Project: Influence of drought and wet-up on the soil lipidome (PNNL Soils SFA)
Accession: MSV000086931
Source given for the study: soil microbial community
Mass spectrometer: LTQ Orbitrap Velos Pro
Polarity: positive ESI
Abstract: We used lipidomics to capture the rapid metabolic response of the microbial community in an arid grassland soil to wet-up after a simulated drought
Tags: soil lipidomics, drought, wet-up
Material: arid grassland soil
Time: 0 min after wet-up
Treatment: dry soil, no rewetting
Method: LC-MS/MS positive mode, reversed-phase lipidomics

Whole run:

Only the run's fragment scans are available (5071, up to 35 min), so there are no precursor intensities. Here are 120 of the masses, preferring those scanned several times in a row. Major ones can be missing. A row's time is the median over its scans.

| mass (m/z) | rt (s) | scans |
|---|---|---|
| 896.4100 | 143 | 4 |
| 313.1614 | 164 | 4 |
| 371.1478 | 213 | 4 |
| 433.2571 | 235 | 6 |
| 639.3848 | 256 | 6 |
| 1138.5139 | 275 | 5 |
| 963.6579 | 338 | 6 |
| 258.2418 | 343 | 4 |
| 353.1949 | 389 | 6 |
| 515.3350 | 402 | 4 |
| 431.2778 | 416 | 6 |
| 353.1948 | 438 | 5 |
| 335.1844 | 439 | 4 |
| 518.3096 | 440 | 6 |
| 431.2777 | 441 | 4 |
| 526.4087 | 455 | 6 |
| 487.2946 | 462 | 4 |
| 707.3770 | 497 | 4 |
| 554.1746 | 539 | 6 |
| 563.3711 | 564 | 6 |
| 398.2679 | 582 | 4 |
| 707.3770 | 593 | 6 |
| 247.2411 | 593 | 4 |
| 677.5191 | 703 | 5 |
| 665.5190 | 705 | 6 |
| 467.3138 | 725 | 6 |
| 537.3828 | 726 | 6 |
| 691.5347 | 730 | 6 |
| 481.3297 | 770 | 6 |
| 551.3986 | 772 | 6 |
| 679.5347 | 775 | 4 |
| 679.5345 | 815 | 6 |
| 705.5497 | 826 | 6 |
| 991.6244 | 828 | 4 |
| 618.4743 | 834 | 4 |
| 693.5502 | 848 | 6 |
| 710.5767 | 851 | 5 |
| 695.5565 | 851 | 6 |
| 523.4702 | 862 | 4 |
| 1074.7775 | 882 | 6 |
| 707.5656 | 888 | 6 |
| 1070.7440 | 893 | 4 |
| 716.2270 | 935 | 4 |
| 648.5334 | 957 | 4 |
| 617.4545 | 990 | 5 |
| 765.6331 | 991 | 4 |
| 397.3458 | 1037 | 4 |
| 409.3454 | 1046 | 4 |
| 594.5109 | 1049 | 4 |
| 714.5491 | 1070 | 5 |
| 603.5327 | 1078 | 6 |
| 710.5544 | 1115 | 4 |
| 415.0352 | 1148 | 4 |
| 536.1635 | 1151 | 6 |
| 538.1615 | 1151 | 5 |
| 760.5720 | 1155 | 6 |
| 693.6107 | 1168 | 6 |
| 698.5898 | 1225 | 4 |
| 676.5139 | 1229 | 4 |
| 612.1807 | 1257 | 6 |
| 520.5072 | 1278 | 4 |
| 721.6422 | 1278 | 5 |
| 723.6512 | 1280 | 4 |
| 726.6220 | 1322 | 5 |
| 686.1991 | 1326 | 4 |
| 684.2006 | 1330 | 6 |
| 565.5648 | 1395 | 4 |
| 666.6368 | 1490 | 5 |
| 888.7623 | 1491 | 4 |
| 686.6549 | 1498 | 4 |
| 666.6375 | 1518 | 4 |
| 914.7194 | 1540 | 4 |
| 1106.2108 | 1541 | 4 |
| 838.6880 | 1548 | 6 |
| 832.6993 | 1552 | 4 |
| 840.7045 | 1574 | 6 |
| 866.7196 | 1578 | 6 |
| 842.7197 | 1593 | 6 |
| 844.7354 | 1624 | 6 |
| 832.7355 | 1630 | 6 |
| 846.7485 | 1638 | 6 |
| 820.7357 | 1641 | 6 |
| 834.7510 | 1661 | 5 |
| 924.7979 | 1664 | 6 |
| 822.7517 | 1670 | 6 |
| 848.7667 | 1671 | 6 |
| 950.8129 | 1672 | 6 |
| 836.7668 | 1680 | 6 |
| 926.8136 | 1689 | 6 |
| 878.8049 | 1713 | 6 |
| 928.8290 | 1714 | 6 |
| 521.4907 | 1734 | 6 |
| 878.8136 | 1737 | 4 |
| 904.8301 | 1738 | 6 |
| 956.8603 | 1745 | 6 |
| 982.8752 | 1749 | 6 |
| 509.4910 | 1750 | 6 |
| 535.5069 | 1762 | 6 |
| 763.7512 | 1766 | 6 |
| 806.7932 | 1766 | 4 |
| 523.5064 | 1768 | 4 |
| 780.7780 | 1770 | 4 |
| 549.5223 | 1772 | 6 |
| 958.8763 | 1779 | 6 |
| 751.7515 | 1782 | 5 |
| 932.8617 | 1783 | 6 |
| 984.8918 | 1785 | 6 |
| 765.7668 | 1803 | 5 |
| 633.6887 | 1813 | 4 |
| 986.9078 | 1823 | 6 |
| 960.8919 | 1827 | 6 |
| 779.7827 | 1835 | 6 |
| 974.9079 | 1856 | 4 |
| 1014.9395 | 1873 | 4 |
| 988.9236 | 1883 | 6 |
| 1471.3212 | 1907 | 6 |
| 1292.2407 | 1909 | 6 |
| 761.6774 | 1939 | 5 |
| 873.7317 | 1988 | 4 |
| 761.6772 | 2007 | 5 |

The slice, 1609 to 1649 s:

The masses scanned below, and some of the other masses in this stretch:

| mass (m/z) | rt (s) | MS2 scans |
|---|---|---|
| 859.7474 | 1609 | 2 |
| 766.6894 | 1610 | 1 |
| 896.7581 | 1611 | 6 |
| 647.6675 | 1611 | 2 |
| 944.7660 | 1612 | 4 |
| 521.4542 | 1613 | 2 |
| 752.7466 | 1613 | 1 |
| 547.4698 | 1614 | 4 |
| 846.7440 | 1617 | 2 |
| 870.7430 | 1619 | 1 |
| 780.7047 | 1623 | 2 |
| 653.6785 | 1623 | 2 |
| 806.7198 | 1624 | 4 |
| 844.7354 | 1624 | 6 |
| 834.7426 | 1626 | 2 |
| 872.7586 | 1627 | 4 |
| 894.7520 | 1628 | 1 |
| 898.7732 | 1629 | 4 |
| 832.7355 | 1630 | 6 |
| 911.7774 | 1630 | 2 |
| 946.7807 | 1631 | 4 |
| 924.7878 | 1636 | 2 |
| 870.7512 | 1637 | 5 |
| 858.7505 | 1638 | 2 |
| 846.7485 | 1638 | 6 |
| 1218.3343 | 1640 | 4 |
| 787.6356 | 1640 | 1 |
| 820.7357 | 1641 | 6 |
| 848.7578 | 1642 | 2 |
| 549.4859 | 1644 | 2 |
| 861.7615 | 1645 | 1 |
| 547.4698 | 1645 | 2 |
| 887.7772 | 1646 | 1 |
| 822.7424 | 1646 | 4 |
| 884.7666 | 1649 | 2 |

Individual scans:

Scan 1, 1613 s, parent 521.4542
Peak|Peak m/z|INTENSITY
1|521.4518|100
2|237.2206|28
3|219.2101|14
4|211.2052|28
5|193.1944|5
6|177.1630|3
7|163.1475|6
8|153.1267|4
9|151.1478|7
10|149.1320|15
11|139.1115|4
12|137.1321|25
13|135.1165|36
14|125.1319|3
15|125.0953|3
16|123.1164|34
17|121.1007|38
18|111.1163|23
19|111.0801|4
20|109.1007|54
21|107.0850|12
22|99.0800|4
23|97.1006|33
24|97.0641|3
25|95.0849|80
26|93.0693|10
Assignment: The ion is C33H61O4+. Confidence 1.00.
Annotated peaks: 93.0693 = C7H9+; 95.0849 = C7H11+; 97.1006 = C7H13+; 99.0800 = C6H11O+; 107.0850 = C8H11+; 109.1007 = C8H13+; 111.0801 = C7H11O+; 111.1163 = C8H15+; 121.1007 = C9H13+; 123.1164 = C9H15+; 135.1165 = C10H15+; 137.1321 = C10H17+; 139.1115 = C9H15O+; 149.1320 = C11H17+; 151.1478 = C11H19+; 153.1267 = C10H17O+; 163.1475 = C12H19+; 193.1944 = C14H25+; 211.2052 = C14H27O+; 219.2101 = C16H27+; 237.2206 = C16H29O+; 521.4518 = C33H61O4+ precursor

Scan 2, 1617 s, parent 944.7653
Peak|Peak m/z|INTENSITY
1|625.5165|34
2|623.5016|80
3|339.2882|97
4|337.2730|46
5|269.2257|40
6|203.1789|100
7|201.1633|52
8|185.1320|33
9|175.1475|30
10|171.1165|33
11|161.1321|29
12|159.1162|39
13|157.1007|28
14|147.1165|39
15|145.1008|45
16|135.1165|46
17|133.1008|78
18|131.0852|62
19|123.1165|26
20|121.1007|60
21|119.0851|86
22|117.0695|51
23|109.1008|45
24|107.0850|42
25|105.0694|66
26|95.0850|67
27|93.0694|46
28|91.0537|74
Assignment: Likely formula C61H98O6 ([M+NH4]+, ion C61H102NO6+). Confidence 0.99.
Annotated peaks: 91.0537 = C7H7+; 93.0694 = C7H9+; 95.0850 = C7H11+; 105.0694 = C8H9+; 107.0850 = C8H11+; 109.1008 = C8H13+; 117.0695 = C9H9+; 119.0851 = C9H11+; 121.1007 = C9H13+; 123.1165 = C9H15+; 131.0852 = C10H11+; 133.1008 = C10H13+; 135.1165 = C10H15+; 145.1008 = C11H13+; 147.1165 = C11H15+; 157.1007 = C12H13+; 159.1162 = C12H15+; 161.1321 = C12H17+; 171.1165 = C13H15+; 175.1475 = C13H19+; 185.1320 = C14H17+; 201.1633 = C15H21+; 203.1789 = C15H23+; 269.2257 = C20H29+; 337.2730 = C21H37O3+; 339.2882 = C21H39O3+; 623.5016 = C41H67O4+; 625.5165 = C41H69O4+

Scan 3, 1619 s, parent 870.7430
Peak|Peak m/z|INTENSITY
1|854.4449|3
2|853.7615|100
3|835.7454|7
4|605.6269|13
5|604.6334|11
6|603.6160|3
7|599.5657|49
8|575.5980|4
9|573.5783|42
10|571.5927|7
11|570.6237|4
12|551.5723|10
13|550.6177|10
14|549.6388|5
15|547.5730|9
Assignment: Tentative composition C55H98NO6+. The selected precursor is its M+2 isotope peak.

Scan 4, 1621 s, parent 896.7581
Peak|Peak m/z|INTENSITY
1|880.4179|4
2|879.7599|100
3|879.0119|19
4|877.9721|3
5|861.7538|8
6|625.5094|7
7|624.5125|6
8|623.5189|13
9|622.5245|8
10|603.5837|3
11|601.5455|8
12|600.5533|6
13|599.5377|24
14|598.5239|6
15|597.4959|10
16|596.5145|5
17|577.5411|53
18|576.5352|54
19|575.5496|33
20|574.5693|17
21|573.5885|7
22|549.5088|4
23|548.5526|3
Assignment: Tentative composition C57H100NO6+. The selected precursor is its M+2 isotope peak.

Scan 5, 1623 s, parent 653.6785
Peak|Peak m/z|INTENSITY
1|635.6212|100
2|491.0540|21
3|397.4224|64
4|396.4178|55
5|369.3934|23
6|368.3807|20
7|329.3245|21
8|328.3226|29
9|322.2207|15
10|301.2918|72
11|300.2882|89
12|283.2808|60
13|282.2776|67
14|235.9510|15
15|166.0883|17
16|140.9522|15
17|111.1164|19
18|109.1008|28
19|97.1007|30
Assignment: Low-mass fragments fit 111.1164 C8H15+, 109.1008 C8H13+, 97.1007 C7H13+.

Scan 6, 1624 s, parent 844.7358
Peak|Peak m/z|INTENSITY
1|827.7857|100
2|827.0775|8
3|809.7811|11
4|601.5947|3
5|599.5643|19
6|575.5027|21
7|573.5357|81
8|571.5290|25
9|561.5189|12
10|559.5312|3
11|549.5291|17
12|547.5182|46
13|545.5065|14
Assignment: The ion is C53H98NO6+. This scan alone may not settle the call.

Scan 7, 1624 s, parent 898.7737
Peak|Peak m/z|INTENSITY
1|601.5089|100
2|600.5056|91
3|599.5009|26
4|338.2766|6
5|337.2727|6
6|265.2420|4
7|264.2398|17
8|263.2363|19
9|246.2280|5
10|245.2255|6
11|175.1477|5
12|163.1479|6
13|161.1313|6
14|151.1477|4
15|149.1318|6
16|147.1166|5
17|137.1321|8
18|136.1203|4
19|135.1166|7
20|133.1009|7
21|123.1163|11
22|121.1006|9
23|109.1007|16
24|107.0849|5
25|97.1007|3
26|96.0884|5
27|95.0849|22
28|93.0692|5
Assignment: The ion is C57H102NO6+. The selected precursor is its M+2 isotope peak.

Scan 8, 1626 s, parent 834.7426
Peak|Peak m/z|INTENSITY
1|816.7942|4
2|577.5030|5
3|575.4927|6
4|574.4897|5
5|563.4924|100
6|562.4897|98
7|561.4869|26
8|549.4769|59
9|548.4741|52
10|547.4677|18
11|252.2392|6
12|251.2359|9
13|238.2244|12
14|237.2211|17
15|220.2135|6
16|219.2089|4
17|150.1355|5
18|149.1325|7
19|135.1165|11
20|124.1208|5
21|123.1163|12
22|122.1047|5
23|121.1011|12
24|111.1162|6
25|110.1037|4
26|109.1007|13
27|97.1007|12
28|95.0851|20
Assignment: Tentative composition C52H98NO6+. The selected precursor is its M+2 isotope peak.

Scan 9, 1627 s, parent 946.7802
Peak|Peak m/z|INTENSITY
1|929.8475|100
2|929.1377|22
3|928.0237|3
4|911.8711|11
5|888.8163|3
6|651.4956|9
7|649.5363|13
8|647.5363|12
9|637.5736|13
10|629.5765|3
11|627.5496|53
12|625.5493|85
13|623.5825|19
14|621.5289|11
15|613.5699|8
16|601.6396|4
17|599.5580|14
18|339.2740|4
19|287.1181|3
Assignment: Tentative composition C61H104NO6+.

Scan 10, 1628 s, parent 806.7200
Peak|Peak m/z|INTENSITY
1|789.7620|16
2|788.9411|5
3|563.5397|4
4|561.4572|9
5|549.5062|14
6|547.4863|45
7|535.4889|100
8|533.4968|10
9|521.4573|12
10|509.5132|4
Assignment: Tentative composition C50H96NO6+.

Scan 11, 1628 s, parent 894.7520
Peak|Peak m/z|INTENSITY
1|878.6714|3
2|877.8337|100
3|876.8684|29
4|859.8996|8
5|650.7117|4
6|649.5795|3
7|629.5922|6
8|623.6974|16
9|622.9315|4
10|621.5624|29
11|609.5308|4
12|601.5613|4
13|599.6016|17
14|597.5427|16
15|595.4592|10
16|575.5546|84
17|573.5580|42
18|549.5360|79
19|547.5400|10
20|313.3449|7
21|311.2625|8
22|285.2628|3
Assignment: Tentative composition C57H100NO6+. Confidence 0.88. Class: Glycerolipids.
Annotated peaks: 313.3449 = C21H45O+; 549.5360 = C40H69+; 573.5580 = C39H73O2+; 575.5546 = C42H71+; 597.5427 = C37H73O5+

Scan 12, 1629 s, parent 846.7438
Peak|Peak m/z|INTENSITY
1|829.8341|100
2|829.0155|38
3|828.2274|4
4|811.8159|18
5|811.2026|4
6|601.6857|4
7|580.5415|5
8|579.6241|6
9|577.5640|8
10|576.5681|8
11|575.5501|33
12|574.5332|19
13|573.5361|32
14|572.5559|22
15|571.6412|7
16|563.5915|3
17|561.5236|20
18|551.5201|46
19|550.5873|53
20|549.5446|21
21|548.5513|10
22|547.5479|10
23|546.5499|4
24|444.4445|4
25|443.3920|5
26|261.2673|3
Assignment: Tentative composition C53H98NO6+. The selected precursor is its M+2 isotope peak.

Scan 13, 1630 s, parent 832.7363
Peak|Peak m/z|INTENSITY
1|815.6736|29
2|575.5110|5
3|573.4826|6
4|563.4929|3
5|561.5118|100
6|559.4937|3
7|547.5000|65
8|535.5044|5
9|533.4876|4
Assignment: Tentative composition C52H98NO6+. This scan alone may not settle the call. Confidence 0.89.
Annotated peaks: 535.5044 = C35H67O3+; 561.5118 = C36H67NO3+•

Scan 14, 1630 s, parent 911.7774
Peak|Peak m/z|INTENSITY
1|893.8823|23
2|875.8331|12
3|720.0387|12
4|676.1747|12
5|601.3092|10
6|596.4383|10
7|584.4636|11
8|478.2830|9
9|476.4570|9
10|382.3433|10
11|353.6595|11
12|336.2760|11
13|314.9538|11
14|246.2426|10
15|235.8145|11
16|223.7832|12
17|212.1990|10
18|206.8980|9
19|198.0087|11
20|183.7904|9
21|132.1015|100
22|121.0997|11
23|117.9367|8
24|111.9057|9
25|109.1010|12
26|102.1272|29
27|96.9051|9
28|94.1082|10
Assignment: Tentative composition C57H103N2O6+. Another ion of the same compound would help confirm this. Confidence 0.84.
Annotated peaks: 102.1272 = C6H16N+; 109.1010 = C8H13+; 132.1015 = C6H14NO2+; 246.2426 = C14H32NO2+; 336.2760 = C20H36N2O2+•; 584.4636 = C37H62NO4+

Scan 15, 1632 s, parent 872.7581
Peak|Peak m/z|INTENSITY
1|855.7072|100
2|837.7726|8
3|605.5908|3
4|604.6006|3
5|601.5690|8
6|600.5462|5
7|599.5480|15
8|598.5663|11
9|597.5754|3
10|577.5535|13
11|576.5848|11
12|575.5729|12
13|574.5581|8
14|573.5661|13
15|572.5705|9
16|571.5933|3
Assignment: The ion is C55H100NO6+. The selected precursor is its M+2 isotope peak.

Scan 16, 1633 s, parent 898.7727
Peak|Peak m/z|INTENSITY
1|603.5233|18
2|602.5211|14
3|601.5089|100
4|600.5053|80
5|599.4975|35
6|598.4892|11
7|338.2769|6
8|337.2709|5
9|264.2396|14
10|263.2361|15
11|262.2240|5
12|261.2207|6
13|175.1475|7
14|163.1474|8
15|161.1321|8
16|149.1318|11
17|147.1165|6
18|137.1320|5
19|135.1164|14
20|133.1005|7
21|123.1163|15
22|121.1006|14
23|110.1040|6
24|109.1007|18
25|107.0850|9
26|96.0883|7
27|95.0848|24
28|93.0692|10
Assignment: The ion is C57H102NO6+. The selected precursor is its M+2 isotope peak.

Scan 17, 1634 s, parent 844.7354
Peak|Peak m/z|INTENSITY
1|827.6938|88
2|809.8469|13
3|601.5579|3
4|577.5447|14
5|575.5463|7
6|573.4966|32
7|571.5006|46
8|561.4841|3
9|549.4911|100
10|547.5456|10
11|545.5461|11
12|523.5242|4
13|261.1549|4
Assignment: Tentative composition C53H98NO6+.

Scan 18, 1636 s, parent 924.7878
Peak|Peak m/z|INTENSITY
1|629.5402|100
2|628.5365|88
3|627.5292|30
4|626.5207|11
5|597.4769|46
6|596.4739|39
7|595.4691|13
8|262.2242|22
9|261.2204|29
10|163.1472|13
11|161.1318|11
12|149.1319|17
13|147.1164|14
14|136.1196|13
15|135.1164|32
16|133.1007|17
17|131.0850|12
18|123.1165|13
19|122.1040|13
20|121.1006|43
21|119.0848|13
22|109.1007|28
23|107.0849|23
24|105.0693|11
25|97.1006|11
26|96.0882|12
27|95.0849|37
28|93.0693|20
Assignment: The ion is C59H104NO6+. The selected precursor is its M+2 isotope peak.

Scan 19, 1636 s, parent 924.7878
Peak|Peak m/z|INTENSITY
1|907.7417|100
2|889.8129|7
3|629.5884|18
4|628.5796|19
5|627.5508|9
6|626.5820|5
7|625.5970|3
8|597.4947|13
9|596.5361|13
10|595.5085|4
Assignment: The ion is C59H104NO6+. The selected precursor is its M+2 isotope peak.

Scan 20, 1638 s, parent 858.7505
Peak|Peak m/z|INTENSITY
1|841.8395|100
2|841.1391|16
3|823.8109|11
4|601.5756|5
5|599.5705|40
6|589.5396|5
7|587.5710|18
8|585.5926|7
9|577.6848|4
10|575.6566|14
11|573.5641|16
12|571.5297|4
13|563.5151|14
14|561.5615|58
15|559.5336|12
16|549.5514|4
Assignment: Tentative composition C54H100NO6+.

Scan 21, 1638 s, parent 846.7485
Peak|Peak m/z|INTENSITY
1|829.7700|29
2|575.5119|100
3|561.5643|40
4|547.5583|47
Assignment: The ion is C53H100NO6+. This scan alone may not settle the call.

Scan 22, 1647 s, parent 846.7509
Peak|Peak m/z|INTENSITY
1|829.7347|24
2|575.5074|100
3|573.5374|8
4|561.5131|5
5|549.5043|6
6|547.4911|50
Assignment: Tentative composition C53H100NO6+. Confidence 0.79.
Annotated peaks: 547.4911 = C32H67O6+

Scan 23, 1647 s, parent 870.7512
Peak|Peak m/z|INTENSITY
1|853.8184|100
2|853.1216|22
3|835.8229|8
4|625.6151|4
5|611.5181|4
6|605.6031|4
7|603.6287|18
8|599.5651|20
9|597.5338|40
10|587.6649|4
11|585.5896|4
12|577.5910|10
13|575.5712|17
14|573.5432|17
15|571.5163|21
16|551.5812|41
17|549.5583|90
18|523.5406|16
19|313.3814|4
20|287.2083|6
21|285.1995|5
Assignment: Tentative composition C55H100NO6+.

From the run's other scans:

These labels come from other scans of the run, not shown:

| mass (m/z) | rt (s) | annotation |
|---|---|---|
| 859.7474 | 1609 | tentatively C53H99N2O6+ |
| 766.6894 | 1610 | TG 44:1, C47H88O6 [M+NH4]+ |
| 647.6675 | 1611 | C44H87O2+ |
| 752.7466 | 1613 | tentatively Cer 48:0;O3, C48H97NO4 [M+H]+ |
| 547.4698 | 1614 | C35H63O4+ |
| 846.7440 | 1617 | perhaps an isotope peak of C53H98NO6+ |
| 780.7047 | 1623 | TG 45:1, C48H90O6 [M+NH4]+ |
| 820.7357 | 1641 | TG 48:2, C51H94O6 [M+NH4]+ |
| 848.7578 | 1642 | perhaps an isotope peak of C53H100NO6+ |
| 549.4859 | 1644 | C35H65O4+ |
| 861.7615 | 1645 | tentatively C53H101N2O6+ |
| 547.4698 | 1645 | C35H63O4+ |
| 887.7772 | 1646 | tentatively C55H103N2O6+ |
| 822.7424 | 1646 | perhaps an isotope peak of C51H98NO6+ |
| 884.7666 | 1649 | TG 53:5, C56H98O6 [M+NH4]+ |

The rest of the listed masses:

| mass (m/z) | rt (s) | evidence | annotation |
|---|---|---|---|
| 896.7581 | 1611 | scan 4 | perhaps an isotope peak of C57H100NO6+ |
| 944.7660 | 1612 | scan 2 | probably C61H98O6 [M+NH4]+ |
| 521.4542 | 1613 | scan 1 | C33H61O4+ |
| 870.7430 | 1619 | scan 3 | perhaps an isotope peak of C55H98NO6+ |
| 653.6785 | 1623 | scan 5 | unknown |
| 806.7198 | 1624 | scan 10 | tentatively C50H96NO6+ |
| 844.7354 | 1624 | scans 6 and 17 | probably C53H98NO6+ |
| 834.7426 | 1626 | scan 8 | perhaps an isotope peak of C52H98NO6+ |
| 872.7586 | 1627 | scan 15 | perhaps an isotope peak of C55H100NO6+ |
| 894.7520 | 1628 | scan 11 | tentatively C57H100NO6+ |
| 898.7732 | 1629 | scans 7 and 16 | perhaps an isotope peak of C57H102NO6+ |
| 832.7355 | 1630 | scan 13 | tentatively C52H98NO6+ |
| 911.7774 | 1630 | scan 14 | tentatively C57H103N2O6+ |
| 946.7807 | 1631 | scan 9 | tentatively C61H104NO6+ |
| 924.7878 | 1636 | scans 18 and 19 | perhaps an isotope peak of C59H104NO6+ |
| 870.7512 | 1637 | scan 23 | tentatively C55H100NO6+ |
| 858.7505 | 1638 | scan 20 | tentatively C54H100NO6+ |
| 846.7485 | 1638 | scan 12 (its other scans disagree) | perhaps an isotope peak of C53H98NO6+ |
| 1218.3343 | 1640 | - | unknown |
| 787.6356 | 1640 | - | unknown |